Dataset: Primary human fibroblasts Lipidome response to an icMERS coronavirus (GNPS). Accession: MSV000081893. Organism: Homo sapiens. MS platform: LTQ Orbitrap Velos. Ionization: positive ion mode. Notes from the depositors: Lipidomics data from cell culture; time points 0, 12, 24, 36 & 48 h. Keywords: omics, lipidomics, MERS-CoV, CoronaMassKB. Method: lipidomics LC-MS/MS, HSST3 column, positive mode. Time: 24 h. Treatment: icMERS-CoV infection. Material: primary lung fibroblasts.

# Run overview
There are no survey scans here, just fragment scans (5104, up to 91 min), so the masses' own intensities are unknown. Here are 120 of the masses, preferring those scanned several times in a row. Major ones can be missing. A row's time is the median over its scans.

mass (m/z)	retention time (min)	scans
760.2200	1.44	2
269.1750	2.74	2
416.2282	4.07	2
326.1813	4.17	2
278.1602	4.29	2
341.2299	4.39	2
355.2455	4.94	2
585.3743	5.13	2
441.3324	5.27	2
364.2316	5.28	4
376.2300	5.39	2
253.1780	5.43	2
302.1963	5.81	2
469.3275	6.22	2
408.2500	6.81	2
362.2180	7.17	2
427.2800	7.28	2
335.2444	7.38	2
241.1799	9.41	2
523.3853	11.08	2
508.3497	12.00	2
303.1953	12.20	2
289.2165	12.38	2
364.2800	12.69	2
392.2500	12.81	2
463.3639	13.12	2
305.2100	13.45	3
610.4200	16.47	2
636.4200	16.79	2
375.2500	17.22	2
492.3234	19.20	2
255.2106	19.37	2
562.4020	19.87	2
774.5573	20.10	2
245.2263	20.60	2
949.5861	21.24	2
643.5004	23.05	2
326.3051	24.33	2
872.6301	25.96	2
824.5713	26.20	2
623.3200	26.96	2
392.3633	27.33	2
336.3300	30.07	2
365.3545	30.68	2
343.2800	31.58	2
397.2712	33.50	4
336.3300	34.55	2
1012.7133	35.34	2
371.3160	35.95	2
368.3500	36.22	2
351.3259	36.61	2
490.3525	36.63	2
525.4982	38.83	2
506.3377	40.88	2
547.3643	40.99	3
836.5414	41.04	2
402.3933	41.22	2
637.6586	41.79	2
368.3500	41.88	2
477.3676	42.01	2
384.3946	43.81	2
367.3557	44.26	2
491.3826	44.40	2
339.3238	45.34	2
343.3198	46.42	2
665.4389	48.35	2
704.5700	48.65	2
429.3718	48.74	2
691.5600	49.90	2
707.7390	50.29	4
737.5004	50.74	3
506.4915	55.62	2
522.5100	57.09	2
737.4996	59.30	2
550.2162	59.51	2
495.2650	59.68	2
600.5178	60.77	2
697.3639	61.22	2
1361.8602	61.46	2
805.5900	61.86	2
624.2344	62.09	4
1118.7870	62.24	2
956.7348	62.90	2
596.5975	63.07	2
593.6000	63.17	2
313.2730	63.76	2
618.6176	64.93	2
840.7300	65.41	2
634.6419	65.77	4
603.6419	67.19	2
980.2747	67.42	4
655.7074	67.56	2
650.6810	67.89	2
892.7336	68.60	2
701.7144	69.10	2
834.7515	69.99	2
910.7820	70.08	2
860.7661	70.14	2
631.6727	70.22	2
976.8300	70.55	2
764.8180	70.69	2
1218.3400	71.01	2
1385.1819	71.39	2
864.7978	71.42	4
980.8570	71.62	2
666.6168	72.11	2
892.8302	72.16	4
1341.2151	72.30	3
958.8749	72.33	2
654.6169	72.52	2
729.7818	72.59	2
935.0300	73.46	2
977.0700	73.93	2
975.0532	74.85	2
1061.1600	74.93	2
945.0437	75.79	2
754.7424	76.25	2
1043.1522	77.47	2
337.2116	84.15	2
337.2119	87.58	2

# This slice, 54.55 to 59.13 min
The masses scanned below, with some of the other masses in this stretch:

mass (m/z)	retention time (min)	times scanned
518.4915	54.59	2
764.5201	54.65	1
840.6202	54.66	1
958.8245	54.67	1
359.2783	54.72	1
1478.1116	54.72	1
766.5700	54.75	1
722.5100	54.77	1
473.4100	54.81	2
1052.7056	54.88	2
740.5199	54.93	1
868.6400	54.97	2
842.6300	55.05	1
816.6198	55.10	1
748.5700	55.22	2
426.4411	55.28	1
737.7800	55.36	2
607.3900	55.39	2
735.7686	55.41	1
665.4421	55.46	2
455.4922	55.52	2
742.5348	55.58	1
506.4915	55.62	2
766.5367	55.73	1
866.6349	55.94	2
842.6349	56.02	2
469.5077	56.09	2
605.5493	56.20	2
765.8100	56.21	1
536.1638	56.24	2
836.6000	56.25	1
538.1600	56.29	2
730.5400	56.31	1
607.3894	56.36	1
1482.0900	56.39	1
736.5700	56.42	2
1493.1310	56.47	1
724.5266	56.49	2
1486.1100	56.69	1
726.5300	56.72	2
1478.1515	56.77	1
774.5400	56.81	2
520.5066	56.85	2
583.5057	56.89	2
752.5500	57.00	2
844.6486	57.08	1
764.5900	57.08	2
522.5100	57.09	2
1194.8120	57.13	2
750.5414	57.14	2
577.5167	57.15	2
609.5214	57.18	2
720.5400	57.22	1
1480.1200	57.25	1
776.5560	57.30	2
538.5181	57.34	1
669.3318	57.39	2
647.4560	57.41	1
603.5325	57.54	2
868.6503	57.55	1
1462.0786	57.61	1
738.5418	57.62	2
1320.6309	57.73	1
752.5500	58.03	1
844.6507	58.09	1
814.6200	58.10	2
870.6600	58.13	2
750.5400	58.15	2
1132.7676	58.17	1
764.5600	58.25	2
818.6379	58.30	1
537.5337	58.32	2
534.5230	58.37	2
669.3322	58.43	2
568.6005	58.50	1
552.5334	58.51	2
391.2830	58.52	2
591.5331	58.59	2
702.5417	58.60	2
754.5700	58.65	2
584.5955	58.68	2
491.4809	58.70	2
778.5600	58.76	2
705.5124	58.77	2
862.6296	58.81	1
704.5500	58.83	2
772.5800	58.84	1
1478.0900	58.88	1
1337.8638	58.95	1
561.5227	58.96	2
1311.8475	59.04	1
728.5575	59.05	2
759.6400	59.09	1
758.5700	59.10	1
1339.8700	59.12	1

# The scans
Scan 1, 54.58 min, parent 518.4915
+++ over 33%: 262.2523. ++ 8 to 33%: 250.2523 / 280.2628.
Composition C34H64NO2+; not identified further. Estimated probability 1.00.
Peaks: 250.2523: C17H32N+; 262.2523: C18H32N+; 280.2628: C18H34NO+

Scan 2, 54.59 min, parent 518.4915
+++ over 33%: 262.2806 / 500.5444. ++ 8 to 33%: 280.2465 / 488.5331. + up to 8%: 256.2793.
Composition C34H64NO2+; not identified further. A better scan would help confirm this. Much of the strong signal is not assigned to this ion.

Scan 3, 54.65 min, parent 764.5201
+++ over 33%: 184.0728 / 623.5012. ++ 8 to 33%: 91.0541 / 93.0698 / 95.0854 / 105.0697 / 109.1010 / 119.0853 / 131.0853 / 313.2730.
Composition C43H75NO8P+; not identified further. Estimated probability 1.00. Likely class: Glycerophospholipids.
Peaks: 91.0541: C7H7+; 93.0698: C7H9+; 95.0854: C7H11+; 105.0697: C8H9+; 109.1010: C8H13+; 119.0853: C9H11+; 131.0853: C10H11+; 184.0728: C5H15NO4P+; 313.2730: C19H37O3+; 623.5012: C41H67O4+ (loss of C2H8NO4P)

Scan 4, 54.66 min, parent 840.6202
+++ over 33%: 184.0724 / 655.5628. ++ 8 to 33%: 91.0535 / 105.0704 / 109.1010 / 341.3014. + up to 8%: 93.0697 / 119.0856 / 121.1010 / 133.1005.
Fragments with one fitting formula: 121.1010 C9H13+, 119.0856 C9H11+, 109.1010 C8H13+, 105.0704 C8H9+, 93.0697 C7H9+. Formula: undetermined. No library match.

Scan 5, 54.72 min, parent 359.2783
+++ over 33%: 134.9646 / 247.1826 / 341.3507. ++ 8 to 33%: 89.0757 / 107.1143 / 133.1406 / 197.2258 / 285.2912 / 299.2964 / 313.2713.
Precursor loses CH2O2 to 313.2713, C6H10O5 to 197.2258. Formula: undetermined. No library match.

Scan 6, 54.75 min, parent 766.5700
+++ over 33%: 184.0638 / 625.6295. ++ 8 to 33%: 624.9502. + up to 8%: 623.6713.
Tentative composition C44H81NO7P+. A better scan would help confirm this. Much of the strong signal is not assigned to this ion.

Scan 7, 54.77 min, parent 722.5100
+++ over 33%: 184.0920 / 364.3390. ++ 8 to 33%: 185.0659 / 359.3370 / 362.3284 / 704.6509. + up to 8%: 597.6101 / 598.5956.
Composition C41H73NO7P+; not identified further. A better scan would help confirm this. Much of the strong signal is not assigned to this ion.

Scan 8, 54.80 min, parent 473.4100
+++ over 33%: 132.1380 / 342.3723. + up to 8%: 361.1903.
Formula candidates: C30H53N2O2+, score 0.75. The first would be C30H52N2O2 as [M+H]+. Assuming C30H53N2O2+: assigned product ions: 342.3723 C22H48NO+, 132.1380 C7H18NO+. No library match.

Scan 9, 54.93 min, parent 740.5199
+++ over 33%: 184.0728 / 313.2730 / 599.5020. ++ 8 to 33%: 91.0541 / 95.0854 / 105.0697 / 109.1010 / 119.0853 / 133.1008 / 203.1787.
Composition C41H75NO8P+; not identified further. Estimated probability 1.00. Likely class: Glycerophospholipids.
Peaks: 91.0541: C7H7+; 95.0854: C7H11+; 105.0697: C8H9+; 109.1010: C8H13+; 119.0853: C9H11+; 133.1008: C10H13+; 184.0728: C5H15NO4P+; 203.1787: C15H23+; 313.2730: C19H37O3+; 599.5020: C39H67O4+ (loss of C2H8NO4P)

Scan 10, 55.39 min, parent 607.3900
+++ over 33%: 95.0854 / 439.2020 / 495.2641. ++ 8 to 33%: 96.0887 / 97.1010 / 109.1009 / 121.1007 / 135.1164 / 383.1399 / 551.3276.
Ion C38H56O4P+, likely [M+H]+ of C38H55O4P; structure open. Estimated probability 0.80.
Ranked candidates for C38H55O4P [M+H]+: CC(C)(C)c1ccc(OP(=O)(Oc2ccc(C(C)(C)C)cc2C(C)(C)C)Oc2ccc(C(C)(C)C)cc2C(C)(C)C)cc1 (in silico), p=15%; (2-tert-butylphenyl) bis(2,4-ditert-butylphenyl) phosphate, CC(C)(C)c1ccc(OP(=O)(Oc2ccccc2C(C)(C)C)Oc2ccc(C(C)(C)C)cc2C(C)(C)C)c(C(C)(C)C)c1, p=6%; other, p=79%
Peaks: 95.0854: C7H11+; 97.1010: C7H13+; 109.1009: C8H13+; 121.1007: C9H13+; 135.1164: C10H15+; 383.1399: C22H24O4P+; 439.2020: C26H32O4P+ (loss of C12H24); 495.2641: C30H40O4P+ (loss of C8H16); 551.3276: C34H48O4P+ (loss of C4H8)

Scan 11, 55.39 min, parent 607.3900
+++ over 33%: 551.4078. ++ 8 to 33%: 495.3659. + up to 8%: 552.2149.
Tentative composition C38H56O4P+. A better scan would help confirm this.

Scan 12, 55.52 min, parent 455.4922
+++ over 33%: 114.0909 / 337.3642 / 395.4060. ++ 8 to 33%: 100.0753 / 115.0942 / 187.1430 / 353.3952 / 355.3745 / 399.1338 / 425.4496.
Formula: undetermined. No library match.

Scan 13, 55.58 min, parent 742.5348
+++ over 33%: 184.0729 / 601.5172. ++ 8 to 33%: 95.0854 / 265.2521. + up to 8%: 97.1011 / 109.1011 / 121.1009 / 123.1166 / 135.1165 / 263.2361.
Composition C41H77NO8P+; not identified further. Estimated probability 1.00. Likely class: Glycerophospholipids.
Peaks: 95.0854: C7H11+; 97.1011: C7H13+; 109.1011: C8H13+; 121.1009: C9H13+; 123.1166: C9H15+; 135.1165: C10H15+; 184.0729: C5H15NO4P+; 263.2361: C18H31O+; 265.2521: C18H33O+; 601.5172: C39H69O4+ (loss of C2H8NO4P)

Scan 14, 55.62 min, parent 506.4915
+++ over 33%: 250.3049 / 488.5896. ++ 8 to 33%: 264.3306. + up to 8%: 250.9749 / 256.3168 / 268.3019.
Composition C33H64NO2+; not identified further. A better scan would help confirm this. Much of the strong signal is not assigned to this ion.

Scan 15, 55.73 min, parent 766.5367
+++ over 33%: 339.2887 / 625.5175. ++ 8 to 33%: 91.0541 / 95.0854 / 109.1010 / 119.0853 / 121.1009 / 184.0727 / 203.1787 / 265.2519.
Composition C43H77NO8P+; not identified further. Estimated probability 1.00. Likely class: Glycerophospholipids.
Peaks: 91.0541: C7H7+; 95.0854: C7H11+; 109.1010: C8H13+; 119.0853: C9H11+; 121.1009: C9H13+; 184.0727: C5H15NO4P+; 203.1787: C15H23+; 265.2519: C18H33O+; 339.2887: C21H39O3+; 625.5175: C41H69O4+ (loss of C2H8NO4P)

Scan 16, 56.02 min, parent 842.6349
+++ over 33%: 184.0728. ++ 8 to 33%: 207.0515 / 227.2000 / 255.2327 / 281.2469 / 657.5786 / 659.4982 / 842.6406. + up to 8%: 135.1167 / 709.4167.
Fragments with one fitting formula: 135.1167 C10H15+. Formula: undetermined. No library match.

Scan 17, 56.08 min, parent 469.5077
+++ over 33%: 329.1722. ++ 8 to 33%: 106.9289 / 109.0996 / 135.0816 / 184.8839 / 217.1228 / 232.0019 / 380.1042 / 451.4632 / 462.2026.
Tentative composition C30H65N2O+. A better scan would help confirm this.

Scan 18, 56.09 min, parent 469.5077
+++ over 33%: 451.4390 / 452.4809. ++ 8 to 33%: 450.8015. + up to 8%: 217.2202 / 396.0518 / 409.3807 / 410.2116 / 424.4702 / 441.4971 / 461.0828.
Tentative composition C30H65N2O+. Estimated probability 0.55.
Peaks: 452.4809: C30H62NO+ (loss of NH3)

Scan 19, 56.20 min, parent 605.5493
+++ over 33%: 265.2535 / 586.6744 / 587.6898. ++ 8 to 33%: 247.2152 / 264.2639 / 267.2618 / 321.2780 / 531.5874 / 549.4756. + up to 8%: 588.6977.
Tentative composition C39H73O4+.

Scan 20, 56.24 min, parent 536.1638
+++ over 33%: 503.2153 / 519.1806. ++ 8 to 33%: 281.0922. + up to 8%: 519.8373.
Reads as siloxane background ion. A better scan would help confirm this. Estimated probability 0.93.

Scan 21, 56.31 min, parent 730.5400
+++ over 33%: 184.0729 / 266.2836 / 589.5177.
Composition C40H77NO8P+; not identified further. Estimated probability 0.99. Likely class: Glycerophospholipids.
Peaks: 184.0729: C5H15NO4P+; 266.2836: C18H36N+; 589.5177: C38H69O4+ (loss of C2H8NO4P)

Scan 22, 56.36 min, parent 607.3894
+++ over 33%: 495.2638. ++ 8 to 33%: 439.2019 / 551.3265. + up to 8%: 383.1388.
Ion C38H56O4P+, likely [M+H]+ of C38H55O4P; structure open. Estimated probability 0.88.
Ranked candidates for C38H55O4P [M+H]+: CC(C)(C)c1ccc(OP(=O)(Oc2ccc(C(C)(C)C)cc2C(C)(C)C)Oc2ccc(C(C)(C)C)cc2C(C)(C)C)cc1 (in silico), p=16%; (2-tert-butylphenyl) bis(2,4-ditert-butylphenyl) phosphate, CC(C)(C)c1ccc(OP(=O)(Oc2ccccc2C(C)(C)C)Oc2ccc(C(C)(C)C)cc2C(C)(C)C)c(C(C)(C)C)c1, p=4%; other, p=80%
Peaks: 439.2019: C26H32O4P+ (loss of C12H24); 495.2638: C30H40O4P+ (loss of C8H16); 551.3265: C34H48O4P+ (loss of C4H8)

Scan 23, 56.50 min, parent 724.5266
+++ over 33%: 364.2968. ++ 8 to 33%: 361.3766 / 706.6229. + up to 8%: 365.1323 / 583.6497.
Composition C41H75NO7P+; not identified further. Estimated probability 0.98. Likely class: Glycerophospholipids. A better scan would help confirm this.

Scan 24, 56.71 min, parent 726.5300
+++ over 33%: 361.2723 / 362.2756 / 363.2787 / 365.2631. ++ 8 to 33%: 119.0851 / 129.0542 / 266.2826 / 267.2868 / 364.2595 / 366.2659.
Tentative composition C41H75NO7P+. The selected precursor is its M+2 isotope peak. Estimated probability 0.54.

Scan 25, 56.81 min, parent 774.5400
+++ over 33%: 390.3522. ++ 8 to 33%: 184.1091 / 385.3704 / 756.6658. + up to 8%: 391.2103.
Composition C45H77NO7P+; not identified further. A better scan would help confirm this.

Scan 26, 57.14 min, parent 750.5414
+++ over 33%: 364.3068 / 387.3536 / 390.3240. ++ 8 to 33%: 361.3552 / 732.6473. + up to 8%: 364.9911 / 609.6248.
Composition C43H77NO7P+; not identified further. A better scan would help confirm this.

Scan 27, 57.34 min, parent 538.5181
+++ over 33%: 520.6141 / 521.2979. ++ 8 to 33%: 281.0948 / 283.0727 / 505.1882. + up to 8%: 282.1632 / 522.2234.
Tentative composition C34H68NO3+. A better scan would help confirm this.

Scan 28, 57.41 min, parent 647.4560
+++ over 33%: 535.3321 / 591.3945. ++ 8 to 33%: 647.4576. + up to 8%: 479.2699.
[M+H]+ of C42H63O3P; probably Irgafos 168, CC(C)(C)c1ccc(OP(Oc2ccc(C(C)(C)C)cc2C(C)(C)C)Oc2ccc(C(C)(C)C)cc2C(C)(C)C)c(C(C)(C)C)c1 or a near isomer. Estimated probability 0.72. Likely class: Benzene and substituted derivatives.
Ranked candidates for C42H63O3P [M+H]+: Irgafos 168, CC(C)(C)c1ccc(OP(Oc2ccc(C(C)(C)C)cc2C(C)(C)C)Oc2ccc(C(C)(C)C)cc2C(C)(C)C)c(C(C)(C)C)c1, p=41%; other, p=59%
Peaks: 479.2699: C30H40O3P+ (loss of C12H24); 535.3321: C34H48O3P+ (loss of C8H16); 591.3945: C38H56O3P+ (loss of C4H8); 647.4576: C42H64O3P+ precursor

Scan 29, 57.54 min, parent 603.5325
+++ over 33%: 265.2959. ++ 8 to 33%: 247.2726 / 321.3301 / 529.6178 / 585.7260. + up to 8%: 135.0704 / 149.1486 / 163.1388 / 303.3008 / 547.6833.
Composition C39H71O4+; not identified further. A better scan would help confirm this.

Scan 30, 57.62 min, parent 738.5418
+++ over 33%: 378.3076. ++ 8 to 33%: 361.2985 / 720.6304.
Composition C42H77NO7P+; not identified further. A better scan would help confirm this.

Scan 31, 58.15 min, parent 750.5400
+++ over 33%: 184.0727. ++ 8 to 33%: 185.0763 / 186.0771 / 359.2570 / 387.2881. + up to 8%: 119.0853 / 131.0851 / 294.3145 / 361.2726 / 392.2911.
Tentative composition C43H77NO7P+. Estimated probability 0.82. Likely class: Glycerophospholipids.
Peaks: 184.0727: C5H15NO4P+; 294.3145: C20H40N+; 359.2570: C23H35O3+; 387.2881: C25H39O3+

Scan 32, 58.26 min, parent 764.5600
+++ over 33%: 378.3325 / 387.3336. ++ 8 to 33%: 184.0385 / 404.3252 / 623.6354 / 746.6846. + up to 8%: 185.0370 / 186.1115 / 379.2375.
Tentative composition C44H79NO7P+. A better scan would help confirm this. Much of the strong signal is not assigned to this ion.

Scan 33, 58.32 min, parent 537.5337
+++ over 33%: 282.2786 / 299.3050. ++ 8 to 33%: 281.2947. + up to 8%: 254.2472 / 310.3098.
Ion C34H69N2O2+, likely [M+H]+ of C34H68N2O2; structure open. Estimated probability 0.99. Likely class: Fatty Acyls.
Peaks: 254.2472: C16H32NO+; 281.2947: C18H37N2+; 282.2786: C18H36NO+; 299.3050: C18H39N2O+; 310.3098: C20H40NO+

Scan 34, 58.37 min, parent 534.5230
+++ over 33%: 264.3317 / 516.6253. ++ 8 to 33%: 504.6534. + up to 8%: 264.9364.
Composition C35H68NO2+; not identified further. A better scan would help confirm this. Much of the strong signal is not assigned to this ion.

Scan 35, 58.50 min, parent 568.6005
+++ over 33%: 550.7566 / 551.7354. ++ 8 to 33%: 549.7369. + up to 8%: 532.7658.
Composition C37H78NO2+; not identified further. A better scan would help confirm this.

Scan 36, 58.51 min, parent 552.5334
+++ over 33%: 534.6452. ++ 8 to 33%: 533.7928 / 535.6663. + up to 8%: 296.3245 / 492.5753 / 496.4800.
Tentative composition C35H70NO3+. A better scan would help confirm this.

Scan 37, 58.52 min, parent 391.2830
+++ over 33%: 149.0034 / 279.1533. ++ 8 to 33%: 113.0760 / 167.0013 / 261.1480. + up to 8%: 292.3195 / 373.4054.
Tentative composition C24H39O4+. A better scan would help confirm this. Much of the strong signal is not assigned to this ion.

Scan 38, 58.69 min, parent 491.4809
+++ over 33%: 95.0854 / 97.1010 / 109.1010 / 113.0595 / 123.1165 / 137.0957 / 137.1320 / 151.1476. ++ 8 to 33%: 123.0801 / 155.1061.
Tentative composition C33H63O2+. Estimated probability 0.79.
Peaks: 95.0854: C7H11+; 97.1010: C7H13+; 109.1010: C8H13+; 113.0595: C6H9O2+; 123.0801: C8H11O+; 123.1165: C9H15+; 137.0957: C9H13O+; 137.1320: C10H17+; 151.1476: C11H19+; 155.1061: C9H15O2+

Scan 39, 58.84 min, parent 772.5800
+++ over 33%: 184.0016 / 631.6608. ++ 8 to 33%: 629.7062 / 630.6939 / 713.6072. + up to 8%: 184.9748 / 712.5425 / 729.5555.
Tentative composition C43H83NO8P+. A better scan would help confirm this. Much of the strong signal is not assigned to this ion.

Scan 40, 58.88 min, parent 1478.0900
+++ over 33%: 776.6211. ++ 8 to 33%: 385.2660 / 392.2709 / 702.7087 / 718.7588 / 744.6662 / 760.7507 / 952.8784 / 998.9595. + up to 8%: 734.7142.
Tentative composition C82H156N2NaO14P2+. Another ion of the same compound would help confirm this. Much of the strong signal is not assigned to this ion.

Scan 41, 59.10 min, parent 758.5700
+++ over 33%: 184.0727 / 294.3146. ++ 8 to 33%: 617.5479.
Tentative composition C42H81NO8P+. Estimated probability 0.73. Likely class: Glycerophospholipids. A better scan would help confirm this.
Peaks: 184.0727: C5H15NO4P+; 294.3146: C20H40N+; 617.5479: C40H73O4+ (loss of C2H8NO4P)

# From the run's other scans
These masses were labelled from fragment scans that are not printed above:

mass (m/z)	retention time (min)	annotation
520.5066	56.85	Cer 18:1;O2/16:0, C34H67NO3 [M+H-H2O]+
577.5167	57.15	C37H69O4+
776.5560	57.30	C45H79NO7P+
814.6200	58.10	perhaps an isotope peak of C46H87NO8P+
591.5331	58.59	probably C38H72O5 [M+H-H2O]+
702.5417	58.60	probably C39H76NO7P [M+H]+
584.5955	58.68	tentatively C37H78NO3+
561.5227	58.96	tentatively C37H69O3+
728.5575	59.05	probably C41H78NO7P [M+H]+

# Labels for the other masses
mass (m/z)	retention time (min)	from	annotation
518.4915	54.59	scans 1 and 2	C34H64NO2+
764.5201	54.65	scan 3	C43H75NO8P+
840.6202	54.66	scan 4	unknown
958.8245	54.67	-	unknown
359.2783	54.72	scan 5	unknown
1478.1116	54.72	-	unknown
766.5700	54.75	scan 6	tentatively C44H81NO7P+ (the spectrum may be mixed)
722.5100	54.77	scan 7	probably C41H73NO7P+ (the spectrum may be mixed)
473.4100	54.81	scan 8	unknown
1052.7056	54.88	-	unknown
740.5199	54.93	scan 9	C41H75NO8P+
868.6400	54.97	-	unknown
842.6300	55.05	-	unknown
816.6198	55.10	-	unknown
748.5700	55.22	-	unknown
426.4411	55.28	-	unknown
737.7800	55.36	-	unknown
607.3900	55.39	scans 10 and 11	probably C38H55O4P [M+H]+
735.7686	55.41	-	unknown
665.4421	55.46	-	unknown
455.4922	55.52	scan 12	unknown
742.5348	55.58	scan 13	C41H77NO8P+
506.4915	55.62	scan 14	probably C33H64NO2+ (the spectrum may be mixed)
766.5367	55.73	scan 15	C43H77NO8P+
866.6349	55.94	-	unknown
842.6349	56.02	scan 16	unknown
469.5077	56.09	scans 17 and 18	tentatively C30H65N2O+
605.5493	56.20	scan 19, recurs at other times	tentatively C39H73O4+ (perhaps background, or a peak's tail)
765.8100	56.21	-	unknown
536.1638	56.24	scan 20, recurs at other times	probably a siloxane background ion (perhaps background, or a peak's tail)
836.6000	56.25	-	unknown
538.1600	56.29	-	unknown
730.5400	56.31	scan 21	C40H77NO8P+
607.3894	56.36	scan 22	probably C38H55O4P [M+H]+
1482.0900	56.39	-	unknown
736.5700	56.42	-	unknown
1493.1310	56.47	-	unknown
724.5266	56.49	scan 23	probably C41H75NO7P+
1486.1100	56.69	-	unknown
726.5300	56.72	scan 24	perhaps an isotope peak of C41H75NO7P+
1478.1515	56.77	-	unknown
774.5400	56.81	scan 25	probably C45H77NO7P+
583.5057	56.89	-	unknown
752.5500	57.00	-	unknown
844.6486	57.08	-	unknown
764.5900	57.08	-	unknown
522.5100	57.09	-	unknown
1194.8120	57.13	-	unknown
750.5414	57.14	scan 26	probably C43H77NO7P+
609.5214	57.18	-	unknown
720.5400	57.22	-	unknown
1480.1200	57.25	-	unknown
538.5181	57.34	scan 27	tentatively C34H68NO3+
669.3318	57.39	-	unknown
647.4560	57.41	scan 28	likely Irgafos 168 or an isomer, C42H63O3P [M+H]+, usually a lab contaminant
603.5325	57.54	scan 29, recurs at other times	probably C39H71O4+ (perhaps background, or a peak's tail)
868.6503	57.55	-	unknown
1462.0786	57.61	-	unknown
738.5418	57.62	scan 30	probably C42H77NO7P+
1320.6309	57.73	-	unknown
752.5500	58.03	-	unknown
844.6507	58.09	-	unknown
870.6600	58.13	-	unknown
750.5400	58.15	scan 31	tentatively C43H77NO7P+
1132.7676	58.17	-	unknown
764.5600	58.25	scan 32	tentatively C44H79NO7P+ (the spectrum may be mixed)
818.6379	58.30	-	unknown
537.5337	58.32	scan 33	probably C34H68N2O2 [M+H]+
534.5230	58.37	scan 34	probably C35H68NO2+ (the spectrum may be mixed)
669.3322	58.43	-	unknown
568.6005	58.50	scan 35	probably C37H78NO2+
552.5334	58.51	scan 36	tentatively C35H70NO3+
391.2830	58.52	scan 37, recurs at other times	tentatively C24H39O4+ (the spectrum may be mixed) (perhaps background, or a peak's tail)
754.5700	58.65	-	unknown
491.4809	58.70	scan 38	tentatively C33H63O2+
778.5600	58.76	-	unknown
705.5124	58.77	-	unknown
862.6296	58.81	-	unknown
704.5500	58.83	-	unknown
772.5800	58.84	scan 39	tentatively C43H83NO8P+ (the spectrum may be mixed)
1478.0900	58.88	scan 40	tentatively C82H156N2NaO14P2+ (the spectrum may be mixed)
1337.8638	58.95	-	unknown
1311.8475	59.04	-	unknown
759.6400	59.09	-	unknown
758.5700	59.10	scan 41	tentatively C42H81NO8P+
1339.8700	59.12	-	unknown